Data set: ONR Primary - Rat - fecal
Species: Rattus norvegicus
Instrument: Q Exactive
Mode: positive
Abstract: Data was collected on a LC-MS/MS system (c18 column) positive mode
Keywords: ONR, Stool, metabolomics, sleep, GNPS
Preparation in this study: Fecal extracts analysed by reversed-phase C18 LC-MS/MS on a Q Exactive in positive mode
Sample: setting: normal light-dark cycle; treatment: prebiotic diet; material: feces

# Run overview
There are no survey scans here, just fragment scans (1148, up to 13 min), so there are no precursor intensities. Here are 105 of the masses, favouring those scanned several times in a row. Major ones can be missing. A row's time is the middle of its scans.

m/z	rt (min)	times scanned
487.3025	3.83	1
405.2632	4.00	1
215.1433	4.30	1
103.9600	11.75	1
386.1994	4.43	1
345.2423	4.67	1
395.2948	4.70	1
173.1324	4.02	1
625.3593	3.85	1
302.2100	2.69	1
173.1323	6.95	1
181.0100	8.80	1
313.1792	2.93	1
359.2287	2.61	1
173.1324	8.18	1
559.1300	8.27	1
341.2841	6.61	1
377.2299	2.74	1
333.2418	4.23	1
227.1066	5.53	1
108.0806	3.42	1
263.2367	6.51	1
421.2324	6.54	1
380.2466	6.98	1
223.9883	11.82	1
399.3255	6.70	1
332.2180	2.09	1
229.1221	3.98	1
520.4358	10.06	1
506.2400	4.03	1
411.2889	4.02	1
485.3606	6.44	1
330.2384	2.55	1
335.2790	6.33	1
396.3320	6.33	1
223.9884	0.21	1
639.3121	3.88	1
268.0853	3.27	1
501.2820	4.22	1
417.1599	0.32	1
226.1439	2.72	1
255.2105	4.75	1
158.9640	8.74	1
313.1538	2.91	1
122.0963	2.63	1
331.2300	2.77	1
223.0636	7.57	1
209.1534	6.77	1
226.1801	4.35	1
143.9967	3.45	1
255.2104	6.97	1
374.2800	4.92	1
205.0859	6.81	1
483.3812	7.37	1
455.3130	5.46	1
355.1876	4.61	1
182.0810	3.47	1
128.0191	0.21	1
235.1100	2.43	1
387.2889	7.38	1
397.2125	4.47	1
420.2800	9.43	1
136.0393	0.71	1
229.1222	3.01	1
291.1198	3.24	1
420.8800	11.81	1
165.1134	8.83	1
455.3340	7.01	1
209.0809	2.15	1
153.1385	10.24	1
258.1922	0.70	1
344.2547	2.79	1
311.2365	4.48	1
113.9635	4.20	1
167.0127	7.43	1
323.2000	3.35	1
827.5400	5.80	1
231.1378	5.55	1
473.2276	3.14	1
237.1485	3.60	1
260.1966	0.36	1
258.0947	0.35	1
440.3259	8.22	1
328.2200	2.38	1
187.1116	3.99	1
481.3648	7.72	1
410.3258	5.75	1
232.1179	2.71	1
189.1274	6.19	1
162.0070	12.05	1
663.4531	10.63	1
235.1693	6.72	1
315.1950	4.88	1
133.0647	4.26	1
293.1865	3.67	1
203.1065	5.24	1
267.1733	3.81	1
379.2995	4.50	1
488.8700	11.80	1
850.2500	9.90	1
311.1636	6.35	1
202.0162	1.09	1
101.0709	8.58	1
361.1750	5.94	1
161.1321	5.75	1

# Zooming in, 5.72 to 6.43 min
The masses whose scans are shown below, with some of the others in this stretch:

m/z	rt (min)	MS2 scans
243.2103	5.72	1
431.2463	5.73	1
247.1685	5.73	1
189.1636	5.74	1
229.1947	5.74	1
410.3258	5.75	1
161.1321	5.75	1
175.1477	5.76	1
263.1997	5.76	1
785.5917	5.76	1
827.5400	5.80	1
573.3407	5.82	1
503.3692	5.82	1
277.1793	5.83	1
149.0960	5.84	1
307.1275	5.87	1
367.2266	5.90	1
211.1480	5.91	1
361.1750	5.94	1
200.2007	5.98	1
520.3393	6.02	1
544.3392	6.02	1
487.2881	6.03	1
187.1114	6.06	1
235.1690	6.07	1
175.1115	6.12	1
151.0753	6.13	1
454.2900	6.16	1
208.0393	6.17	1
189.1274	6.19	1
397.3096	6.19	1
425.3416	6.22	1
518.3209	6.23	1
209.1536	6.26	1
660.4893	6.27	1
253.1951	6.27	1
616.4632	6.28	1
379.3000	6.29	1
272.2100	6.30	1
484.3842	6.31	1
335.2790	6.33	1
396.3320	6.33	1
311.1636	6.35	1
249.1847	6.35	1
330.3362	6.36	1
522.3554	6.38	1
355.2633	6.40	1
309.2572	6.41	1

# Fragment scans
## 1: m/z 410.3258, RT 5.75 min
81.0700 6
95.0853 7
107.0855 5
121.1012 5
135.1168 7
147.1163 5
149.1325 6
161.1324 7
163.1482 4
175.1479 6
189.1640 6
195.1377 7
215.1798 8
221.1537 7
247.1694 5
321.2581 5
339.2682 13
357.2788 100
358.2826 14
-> ChenoDeoxyCholic acid, CC(CCC(=O)O)C1CCC2C3C(O)CC4CC(O)CCC4(C)C3CCC12C or a close isomer (C24H40O4, [M+NH4]+). Likely class: Steroids and steroid derivatives.
Fragment ions: 357.2788: C24H37O2+ (loss of 2 H2O + NH3); 339.2682: C24H35O+; 321.2581: C24H33+; 221.1537: C14H21O2+; 215.1798: C16H23+; 195.1377: C12H19O2+; 189.1640: C14H21+; 175.1479: C13H19+; 163.1482: C12H19+; 161.1324: C12H17+; 149.1325: C11H17+; 147.1163: C11H15+; 135.1168: C10H15+; 121.1012: C9H13+; 107.0855: C8H11+; 95.0853: C7H11+; 81.0700: C6H9+

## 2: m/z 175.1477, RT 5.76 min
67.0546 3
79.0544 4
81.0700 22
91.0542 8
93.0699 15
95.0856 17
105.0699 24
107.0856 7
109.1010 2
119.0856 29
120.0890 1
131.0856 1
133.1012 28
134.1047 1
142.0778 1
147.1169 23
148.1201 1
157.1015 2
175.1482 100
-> Composition C13H19+; not identified further.
Candidates for C13H20O [M+H-H2O]+, with the chance of each: 2,5,5-trimethyl-1,3,6,7-tetrahydronaphthalen-2-ol, CC1(O)CC=C2C(=CCCC2(C)C)C1, p=0.12; CC1=CC2=CC(O)CC(C)(C)C2CC1 (in silico), p=0.03; other, p=0.85
Fragment ions: 175.1482: C13H19+ precursor; 147.1169: C11H15+ (loss of C2H4); 133.1012: C10H13+ (loss of C3H6); 131.0856: C10H11+ (loss of C3H8); 119.0856: C9H11+ (loss of C4H8); 109.1010: C8H13+ (loss of C5H6); 107.0856: C8H11+ (loss of C5H8); 105.0699: C8H9+ (loss of C5H10); 95.0856: C7H11+ (loss of C6H8); 93.0699: C7H9+ (loss of C6H10); 91.0542: C7H7+ (loss of C6H12); 81.0700: C6H9+ (loss of C7H10); 79.0544: C6H7+ (loss of C7H12); 67.0546: C5H7+

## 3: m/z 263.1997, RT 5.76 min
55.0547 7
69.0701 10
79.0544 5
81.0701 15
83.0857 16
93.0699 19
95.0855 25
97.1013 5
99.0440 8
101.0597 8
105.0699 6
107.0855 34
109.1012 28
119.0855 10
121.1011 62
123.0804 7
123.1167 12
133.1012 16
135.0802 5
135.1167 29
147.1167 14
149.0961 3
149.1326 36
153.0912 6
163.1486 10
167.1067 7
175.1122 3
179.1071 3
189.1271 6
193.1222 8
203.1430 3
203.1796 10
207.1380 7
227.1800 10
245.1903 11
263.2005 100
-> Composition C17H27O2+; not identified further.
Fragment ions: 263.2005: C17H27O2+ precursor; 245.1903: C17H25O+ (loss of H2O); 227.1800: C17H23+ (loss of 2 H2O); 207.1380: C13H19O2+ (loss of C4H8); 203.1796: C15H23+ (loss of C2H4O2); 203.1430: C14H19O+ (loss of C3H8O); 193.1222: C12H17O2+ (loss of C5H10); 189.1271: C13H17O+ (loss of C4H10O); 179.1071: C11H15O2+ (loss of C6H12); 175.1122: C12H15O+ (loss of C5H12O); 167.1067: C10H15O2+ (loss of C7H12); 163.1486: C12H19+; 153.0912: C9H13O2+; 149.1326: C11H17+; 149.0961: C10H13O+; 147.1167: C11H15+; 135.1167: C10H15+; 135.0802: C9H11O+; 133.1012: C10H13+; 123.1167: C9H15+; 123.0804: C8H11O+; 121.1011: C9H13+; 119.0855: C9H11+; 109.1012: C8H13+; 107.0855: C8H11+; 105.0699: C8H9+; 101.0597: C5H9O2+; 99.0440: C5H7O2+; 97.1013: C7H13+; 95.0855: C7H11+; 93.0699: C7H9+; 83.0857: C6H11+; 81.0701: C6H9+; 79.0544: C6H7+; 69.0701: C5H9+; 55.0547: C4H7+

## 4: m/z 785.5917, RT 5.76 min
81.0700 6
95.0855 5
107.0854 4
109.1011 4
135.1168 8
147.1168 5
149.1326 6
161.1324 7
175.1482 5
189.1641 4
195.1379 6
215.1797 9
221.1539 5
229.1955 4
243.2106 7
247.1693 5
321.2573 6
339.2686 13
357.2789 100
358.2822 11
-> Comes out with scan 1, and together they fit one molecule, C24H40O4, as [M+NH4]+ there and [2M+H]+ here. That would make the ion C48H81O8+.
Fragment ions: 357.2789: C24H37O2+; 339.2686: C24H35O+; 321.2573: C24H33+; 247.1693: C16H23O2+; 243.2106: C18H27+; 229.1955: C17H25+; 221.1539: C14H21O2+; 215.1797: C16H23+; 195.1379: C12H19O2+; 189.1641: C14H21+; 175.1482: C13H19+; 161.1324: C12H17+; 149.1326: C11H17+; 147.1168: C11H15+; 135.1168: C10H15+; 109.1011: C8H13+; 107.0854: C8H11+; 95.0855: C7H11+; 81.0700: C6H9+

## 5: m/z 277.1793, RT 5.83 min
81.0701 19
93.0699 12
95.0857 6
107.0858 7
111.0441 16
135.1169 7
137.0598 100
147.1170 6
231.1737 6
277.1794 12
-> Composition C17H25O3+; not identified further.
Fragment ions: 277.1794: C17H25O3+ precursor; 231.1737: C16H23O+ (loss of CH2O2); 147.1170: C11H15+; 137.0598: C8H9O2+; 135.1169: C10H15+; 111.0441: C6H7O2+; 107.0858: C8H11+; 95.0857: C7H11+; 93.0699: C7H9+; 81.0701: C6H9+

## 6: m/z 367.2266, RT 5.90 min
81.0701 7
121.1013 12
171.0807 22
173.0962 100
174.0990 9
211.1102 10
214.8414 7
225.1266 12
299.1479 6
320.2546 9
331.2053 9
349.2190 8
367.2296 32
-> Composition C24H31O3+; not identified further. Likely class: Steroids and steroid derivatives.
Fragment ions: 367.2296: C24H31O3+ precursor; 331.2053: C24H27O+ (loss of 2 H2O); 225.1266: C16H17O+; 173.0962: C12H13O+; 171.0807: C12H11O+; 121.1013: C9H13+; 81.0701: C6H9+

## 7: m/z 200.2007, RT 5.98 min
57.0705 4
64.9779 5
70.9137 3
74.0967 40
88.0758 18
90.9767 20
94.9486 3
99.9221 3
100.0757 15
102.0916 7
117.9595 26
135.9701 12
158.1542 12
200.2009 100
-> Likely formula C12H25NO ([M+H]+, ion C12H26NO+).
Candidates for C12H25NO [M+H]+, with the chance of each: N,N-diethyloctanamide, CCCCCCCC(=O)N(CC)CC, p=0.34; N-methyl-N-propyloctanamide, CCCCCCCC(=O)N(C)CCC, p=0.08; Dodecanamide, CCCCCCCCCCCC(N)=O, p=0.03; other, p=0.55
Fragment ions: 200.2009: C12H26NO+ precursor; 158.1542: C9H20NO+ (loss of C3H6); 102.0916: C5H12NO+ (loss of C7H14); 100.0757: C5H10NO+; 88.0758: C4H10NO+; 74.0967: C4H12N+; 57.0705: C4H9+

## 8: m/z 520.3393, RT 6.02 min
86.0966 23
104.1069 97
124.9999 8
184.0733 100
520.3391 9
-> Lipid: LPC 18:2 (C26H50NO7P, [M+H]+).
Fragment ions: 520.3391: C26H51NO7P+ precursor; 184.0733: C5H15NO4P+; 124.9999: C2H6O4P+; 104.1069: C5H14NO+; 86.0966: C5H12N+

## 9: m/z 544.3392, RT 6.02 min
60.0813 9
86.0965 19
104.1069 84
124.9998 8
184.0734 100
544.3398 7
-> Lipid: LPC 20:4 (C28H50NO7P, [M+H]+). Double-bond position and branching are not determined.
Fragment ions: 544.3398: C28H51NO7P+ precursor; 184.0734: C5H15NO4P+; 124.9998: C2H6O4P+; 104.1069: C5H14NO+; 86.0965: C5H12N+; 60.0813: C3H10N+

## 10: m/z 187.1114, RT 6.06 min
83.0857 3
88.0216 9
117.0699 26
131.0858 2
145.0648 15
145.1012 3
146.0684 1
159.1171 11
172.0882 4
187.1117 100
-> Composition C13H15O+; not identified further.
Fragment ions: 187.1117: C13H15O+ precursor; 172.0882: C12H12O+•; 159.1171: C12H15+ (loss of CO); 145.1012: C11H13+ (loss of C2H2O); 145.0648: C10H9O+ (loss of C3H6); 131.0858: C10H11+ (loss of C3H4O); 117.0699: C9H9+ (loss of C4H6O); 83.0857: C6H11+

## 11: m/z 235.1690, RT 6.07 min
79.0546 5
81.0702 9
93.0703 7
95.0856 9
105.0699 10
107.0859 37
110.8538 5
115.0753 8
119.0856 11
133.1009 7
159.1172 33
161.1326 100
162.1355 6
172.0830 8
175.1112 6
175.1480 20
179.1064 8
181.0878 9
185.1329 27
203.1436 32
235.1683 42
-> Composition C15H23O2+; not identified further.
Fragment ions: 235.1683: C15H23O2+ precursor; 203.1436: C14H19O+ (loss of CH4O); 185.1329: C14H17+; 179.1064: C11H15O2+ (loss of C4H8); 175.1480: C13H19+ (loss of C2H4O2); 175.1112: C12H15O+ (loss of C3H8O); 161.1326: C12H17+ (loss of C3H6O2); 159.1172: C12H15+ (loss of C3H8O2); 133.1009: C10H13+; 119.0856: C9H11+; 115.0753: C6H11O2+; 107.0859: C8H11+; 105.0699: C8H9+; 95.0856: C7H11+; 93.0703: C7H9+; 81.0702: C6H9+; 79.0546: C6H7+

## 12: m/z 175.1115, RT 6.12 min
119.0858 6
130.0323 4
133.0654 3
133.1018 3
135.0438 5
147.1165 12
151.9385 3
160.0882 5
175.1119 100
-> Composition C12H15O+; not identified further.
Fragment ions: 175.1119: C12H15O+ precursor; 160.0882: C11H12O+•; 147.1165: C11H15+ (loss of CO); 133.1018: C10H13+ (loss of C2H2O); 133.0654: C9H9O+ (loss of C3H6); 119.0858: C9H11+ (loss of C3H4O)

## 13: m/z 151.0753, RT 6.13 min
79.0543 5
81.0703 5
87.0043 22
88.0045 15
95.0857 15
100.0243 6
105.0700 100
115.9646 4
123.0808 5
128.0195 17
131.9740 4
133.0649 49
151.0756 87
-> Likely formula C9H10O2 ([M+H]+, ion C9H11O2+).
Fragment ions: 151.0756: C9H11O2+ precursor; 133.0649: C9H9O+ (loss of H2O); 123.0808: C8H11O+ (loss of CO); 105.0700: C8H9+ (loss of CH2O2); 95.0857: C7H11+ (loss of C2O2); 81.0703: C6H9+ (loss of C3H2O2); 79.0543: C6H7+ (loss of C3H4O2)

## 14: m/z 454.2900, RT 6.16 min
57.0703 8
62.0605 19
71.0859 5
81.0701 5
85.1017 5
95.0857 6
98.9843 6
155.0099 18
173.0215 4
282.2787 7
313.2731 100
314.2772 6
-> Lipid: LPE 16:0 (C21H44NO7P, [M+H]+). Branching and the place of the chain on the backbone are not determined.
Fragment ions: 313.2731: C19H37O3+; 282.2787: C18H36NO+; 173.0215: C3H10O6P+; 155.0099: C3H8O5P+; 98.9843: H4O4P+; 95.0857: C7H11+; 85.1017: C6H13+; 81.0701: C6H9+; 71.0859: C5H11+; 62.0605: C2H8NO+; 57.0703: C4H9+

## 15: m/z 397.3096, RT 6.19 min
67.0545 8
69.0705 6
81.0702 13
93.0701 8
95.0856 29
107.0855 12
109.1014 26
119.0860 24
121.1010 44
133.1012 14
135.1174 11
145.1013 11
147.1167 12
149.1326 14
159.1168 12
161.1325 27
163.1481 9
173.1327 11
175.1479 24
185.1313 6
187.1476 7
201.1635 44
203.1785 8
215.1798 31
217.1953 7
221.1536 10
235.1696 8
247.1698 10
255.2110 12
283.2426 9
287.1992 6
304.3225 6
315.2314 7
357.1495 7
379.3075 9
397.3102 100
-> Composition C27H41O2+; not identified further. Likely class: Steroids and steroid derivatives.
Fragment ions: 397.3102: C27H41O2+ precursor; 315.2314: C21H31O2+ (loss of C6H10); 283.2426: C21H31+; 255.2110: C19H27+; 247.1698: C16H23O2+; 235.1696: C15H23O2+; 221.1536: C14H21O2+; 217.1953: C16H25+; 215.1798: C16H23+; 201.1635: C15H21+; 187.1476: C14H19+; 175.1479: C13H19+; 173.1327: C13H17+; 163.1481: C12H19+; 161.1325: C12H17+; 159.1168: C12H15+; 149.1326: C11H17+; 147.1167: C11H15+; 145.1013: C11H13+; 135.1174: C10H15+; 133.1012: C10H13+; 121.1010: C9H13+; 119.0860: C9H11+; 109.1014: C8H13+; 107.0855: C8H11+; 95.0856: C7H11+; 93.0701: C7H9+; 81.0702: C6H9+; 69.0705: C5H9+; 67.0545: C5H7+

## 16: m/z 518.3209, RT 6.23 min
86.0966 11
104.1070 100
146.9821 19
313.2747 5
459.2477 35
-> C24H50NO7P, seen as [M+Na]+: LPC 16:0. Branching and the place of the chain on the backbone are not determined. Belongs to lysophosphatidylcholine.
Fragment ions: 459.2477: C21H41NaO7P+ (loss of C3H9N); 313.2747: C19H37O3+; 146.9821: C2H5NaO4P+; 104.1070: C5H14NO+; 86.0966: C5H12N+

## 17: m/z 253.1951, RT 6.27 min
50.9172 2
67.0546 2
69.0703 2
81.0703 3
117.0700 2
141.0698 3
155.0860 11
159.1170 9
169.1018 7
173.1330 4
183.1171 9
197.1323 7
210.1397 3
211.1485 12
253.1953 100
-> Composition C19H25+; not identified further. May be an in-source fragment.
Fragment ions: 253.1953: C19H25+ precursor; 211.1485: C16H19+ (loss of C3H6); 210.1397: C16H18+•; 197.1323: C15H17+ (loss of C4H8); 183.1171: C14H15+ (loss of C5H10); 173.1330: C13H17+ (loss of C6H8); 169.1018: C13H13+ (loss of C6H12); 159.1170: C12H15+ (loss of C7H10); 155.0860: C12H11+ (loss of C7H14); 141.0698: C11H9+; 117.0700: C9H9+; 81.0703: C6H9+; 69.0703: C5H9+; 67.0546: C5H7+

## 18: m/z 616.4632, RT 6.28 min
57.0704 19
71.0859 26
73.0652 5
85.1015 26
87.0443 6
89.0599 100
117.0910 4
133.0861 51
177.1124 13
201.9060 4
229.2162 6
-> Likely formula C30H62O11 ([M+NH4]+, ion C30H66NO11+). Likely class: Organooxygen compounds.
Candidates for C30H62O11 [M+NH4]+, with the chance of each: CCCCCCCCCCOCCOCCOCCOCCOCCOCCOCCOCCOCCOCCO, p=0.46; other, p=0.54
Fragment ions: 229.2162: C14H29O2+; 177.1124: C8H17O4+; 133.0861: C6H13O3+; 117.0910: C6H13O2+; 89.0599: C4H9O2+; 87.0443: C4H7O2+; 85.1015: C6H13+; 73.0652: C4H9O+; 71.0859: C5H11+; 57.0704: C4H9+

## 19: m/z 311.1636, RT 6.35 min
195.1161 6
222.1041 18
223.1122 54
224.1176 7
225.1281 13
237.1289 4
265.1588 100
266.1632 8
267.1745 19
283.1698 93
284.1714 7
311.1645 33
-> Composition C20H23O3+; not identified further.
Fragment ions: 311.1645: C20H23O3+ precursor; 283.1698: C19H23O2+ (loss of CO); 267.1745: C19H23O+ (loss of CO2); 265.1588: C19H21O+ (loss of CH2O2); 225.1281: C16H17O+ (loss of C4H6O2); 223.1122: C16H15O+ (loss of C4H8O2); 222.1041: C16H14O+•; 195.1161: C15H15+

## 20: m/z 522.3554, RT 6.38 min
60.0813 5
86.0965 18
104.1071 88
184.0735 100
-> [M+H]+ of LPC 18:1, C26H52NO7P (rule-based lipid annotation). The chain is known only by its carbons and double bonds.
Fragment ions: 184.0735: C5H15NO4P+; 104.1071: C5H14NO+; 86.0965: C5H12N+; 60.0813: C3H10N+

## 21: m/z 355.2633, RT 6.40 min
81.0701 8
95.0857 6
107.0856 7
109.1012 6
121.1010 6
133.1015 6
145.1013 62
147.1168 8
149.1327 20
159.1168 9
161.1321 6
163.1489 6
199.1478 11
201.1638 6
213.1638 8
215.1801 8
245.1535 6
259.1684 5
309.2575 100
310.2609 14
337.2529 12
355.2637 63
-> Composition C24H35O2+; not identified further. Likely class: Steroids and steroid derivatives.
Fragment ions: 355.2637: C24H35O2+ precursor; 337.2529: C24H33O+ (loss of H2O); 309.2575: C23H33+ (loss of CH2O2); 259.1684: C17H23O2+ (loss of C7H12); 245.1535: C16H21O2+; 215.1801: C16H23+; 213.1638: C16H21+; 201.1638: C15H21+; 199.1478: C15H19+; 163.1489: C12H19+; 161.1321: C12H17+; 159.1168: C12H15+; 149.1327: C11H17+; 147.1168: C11H15+; 145.1013: C11H13+; 133.1015: C10H13+; 121.1010: C9H13+; 109.1012: C8H13+; 107.0856: C8H11+; 95.0857: C7H11+; 81.0701: C6H9+

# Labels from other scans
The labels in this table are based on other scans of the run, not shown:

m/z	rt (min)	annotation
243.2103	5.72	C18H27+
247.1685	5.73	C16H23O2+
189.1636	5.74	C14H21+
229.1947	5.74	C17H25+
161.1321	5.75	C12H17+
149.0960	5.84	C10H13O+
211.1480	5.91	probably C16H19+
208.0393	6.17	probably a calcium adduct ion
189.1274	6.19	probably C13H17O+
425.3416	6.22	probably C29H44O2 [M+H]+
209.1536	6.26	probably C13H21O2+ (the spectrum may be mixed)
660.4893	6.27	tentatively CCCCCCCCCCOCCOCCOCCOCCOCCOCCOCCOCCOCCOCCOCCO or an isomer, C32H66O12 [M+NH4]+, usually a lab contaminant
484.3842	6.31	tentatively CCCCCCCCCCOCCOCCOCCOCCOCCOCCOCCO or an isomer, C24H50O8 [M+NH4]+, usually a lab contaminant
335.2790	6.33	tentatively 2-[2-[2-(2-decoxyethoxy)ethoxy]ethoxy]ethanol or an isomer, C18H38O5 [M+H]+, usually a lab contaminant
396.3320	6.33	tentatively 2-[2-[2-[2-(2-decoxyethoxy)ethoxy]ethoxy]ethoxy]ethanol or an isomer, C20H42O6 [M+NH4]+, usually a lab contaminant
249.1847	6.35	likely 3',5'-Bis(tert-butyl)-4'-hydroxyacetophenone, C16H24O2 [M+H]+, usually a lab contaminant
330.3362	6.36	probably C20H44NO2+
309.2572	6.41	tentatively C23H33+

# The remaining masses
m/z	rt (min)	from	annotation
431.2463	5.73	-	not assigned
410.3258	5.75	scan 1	ChenoDeoxyCholic acid or an isomer, C24H40O4 [M+NH4]+
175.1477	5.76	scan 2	C13H19+
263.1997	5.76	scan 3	C17H27O2+
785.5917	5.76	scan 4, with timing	probably [2M+H]+ of the molecule that gives 410.3258 (ChenoDeoxyCholic acid or an isomer)
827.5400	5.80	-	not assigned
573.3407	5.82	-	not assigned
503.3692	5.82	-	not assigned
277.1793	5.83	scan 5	C17H25O3+
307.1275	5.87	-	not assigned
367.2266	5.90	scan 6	C24H31O3+
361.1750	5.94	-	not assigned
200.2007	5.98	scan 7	probably C12H25NO [M+H]+
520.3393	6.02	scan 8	LPC 18:2, C26H50NO7P [M+H]+
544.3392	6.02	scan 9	LPC 20:4, C28H50NO7P [M+H]+
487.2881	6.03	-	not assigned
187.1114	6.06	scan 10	C13H15O+
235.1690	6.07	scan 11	C15H23O2+
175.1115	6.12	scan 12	C12H15O+
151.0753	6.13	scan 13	probably C9H10O2 [M+H]+
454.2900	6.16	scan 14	LPE 16:0, C21H44NO7P [M+H]+
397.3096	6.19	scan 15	C27H41O2+
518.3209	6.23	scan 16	putatively LPC 16:0, C24H50NO7P [M+Na]+
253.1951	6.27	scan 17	C19H25+
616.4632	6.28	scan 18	probably C30H62O11 [M+NH4]+, in a PEG-type series, so probably a contaminant
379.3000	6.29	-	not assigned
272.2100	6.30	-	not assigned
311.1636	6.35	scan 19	C20H23O3+
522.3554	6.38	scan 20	LPC 18:1, C26H52NO7P [M+H]+
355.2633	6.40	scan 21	C24H35O2+

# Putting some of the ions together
- At 5.75 min, 2 masses probably come from one molecule, ChenoDeoxyCholic acid or an isomer (C24H40O4): 410.3258 [M+NH4]+ and 785.5917 [2M+H]+.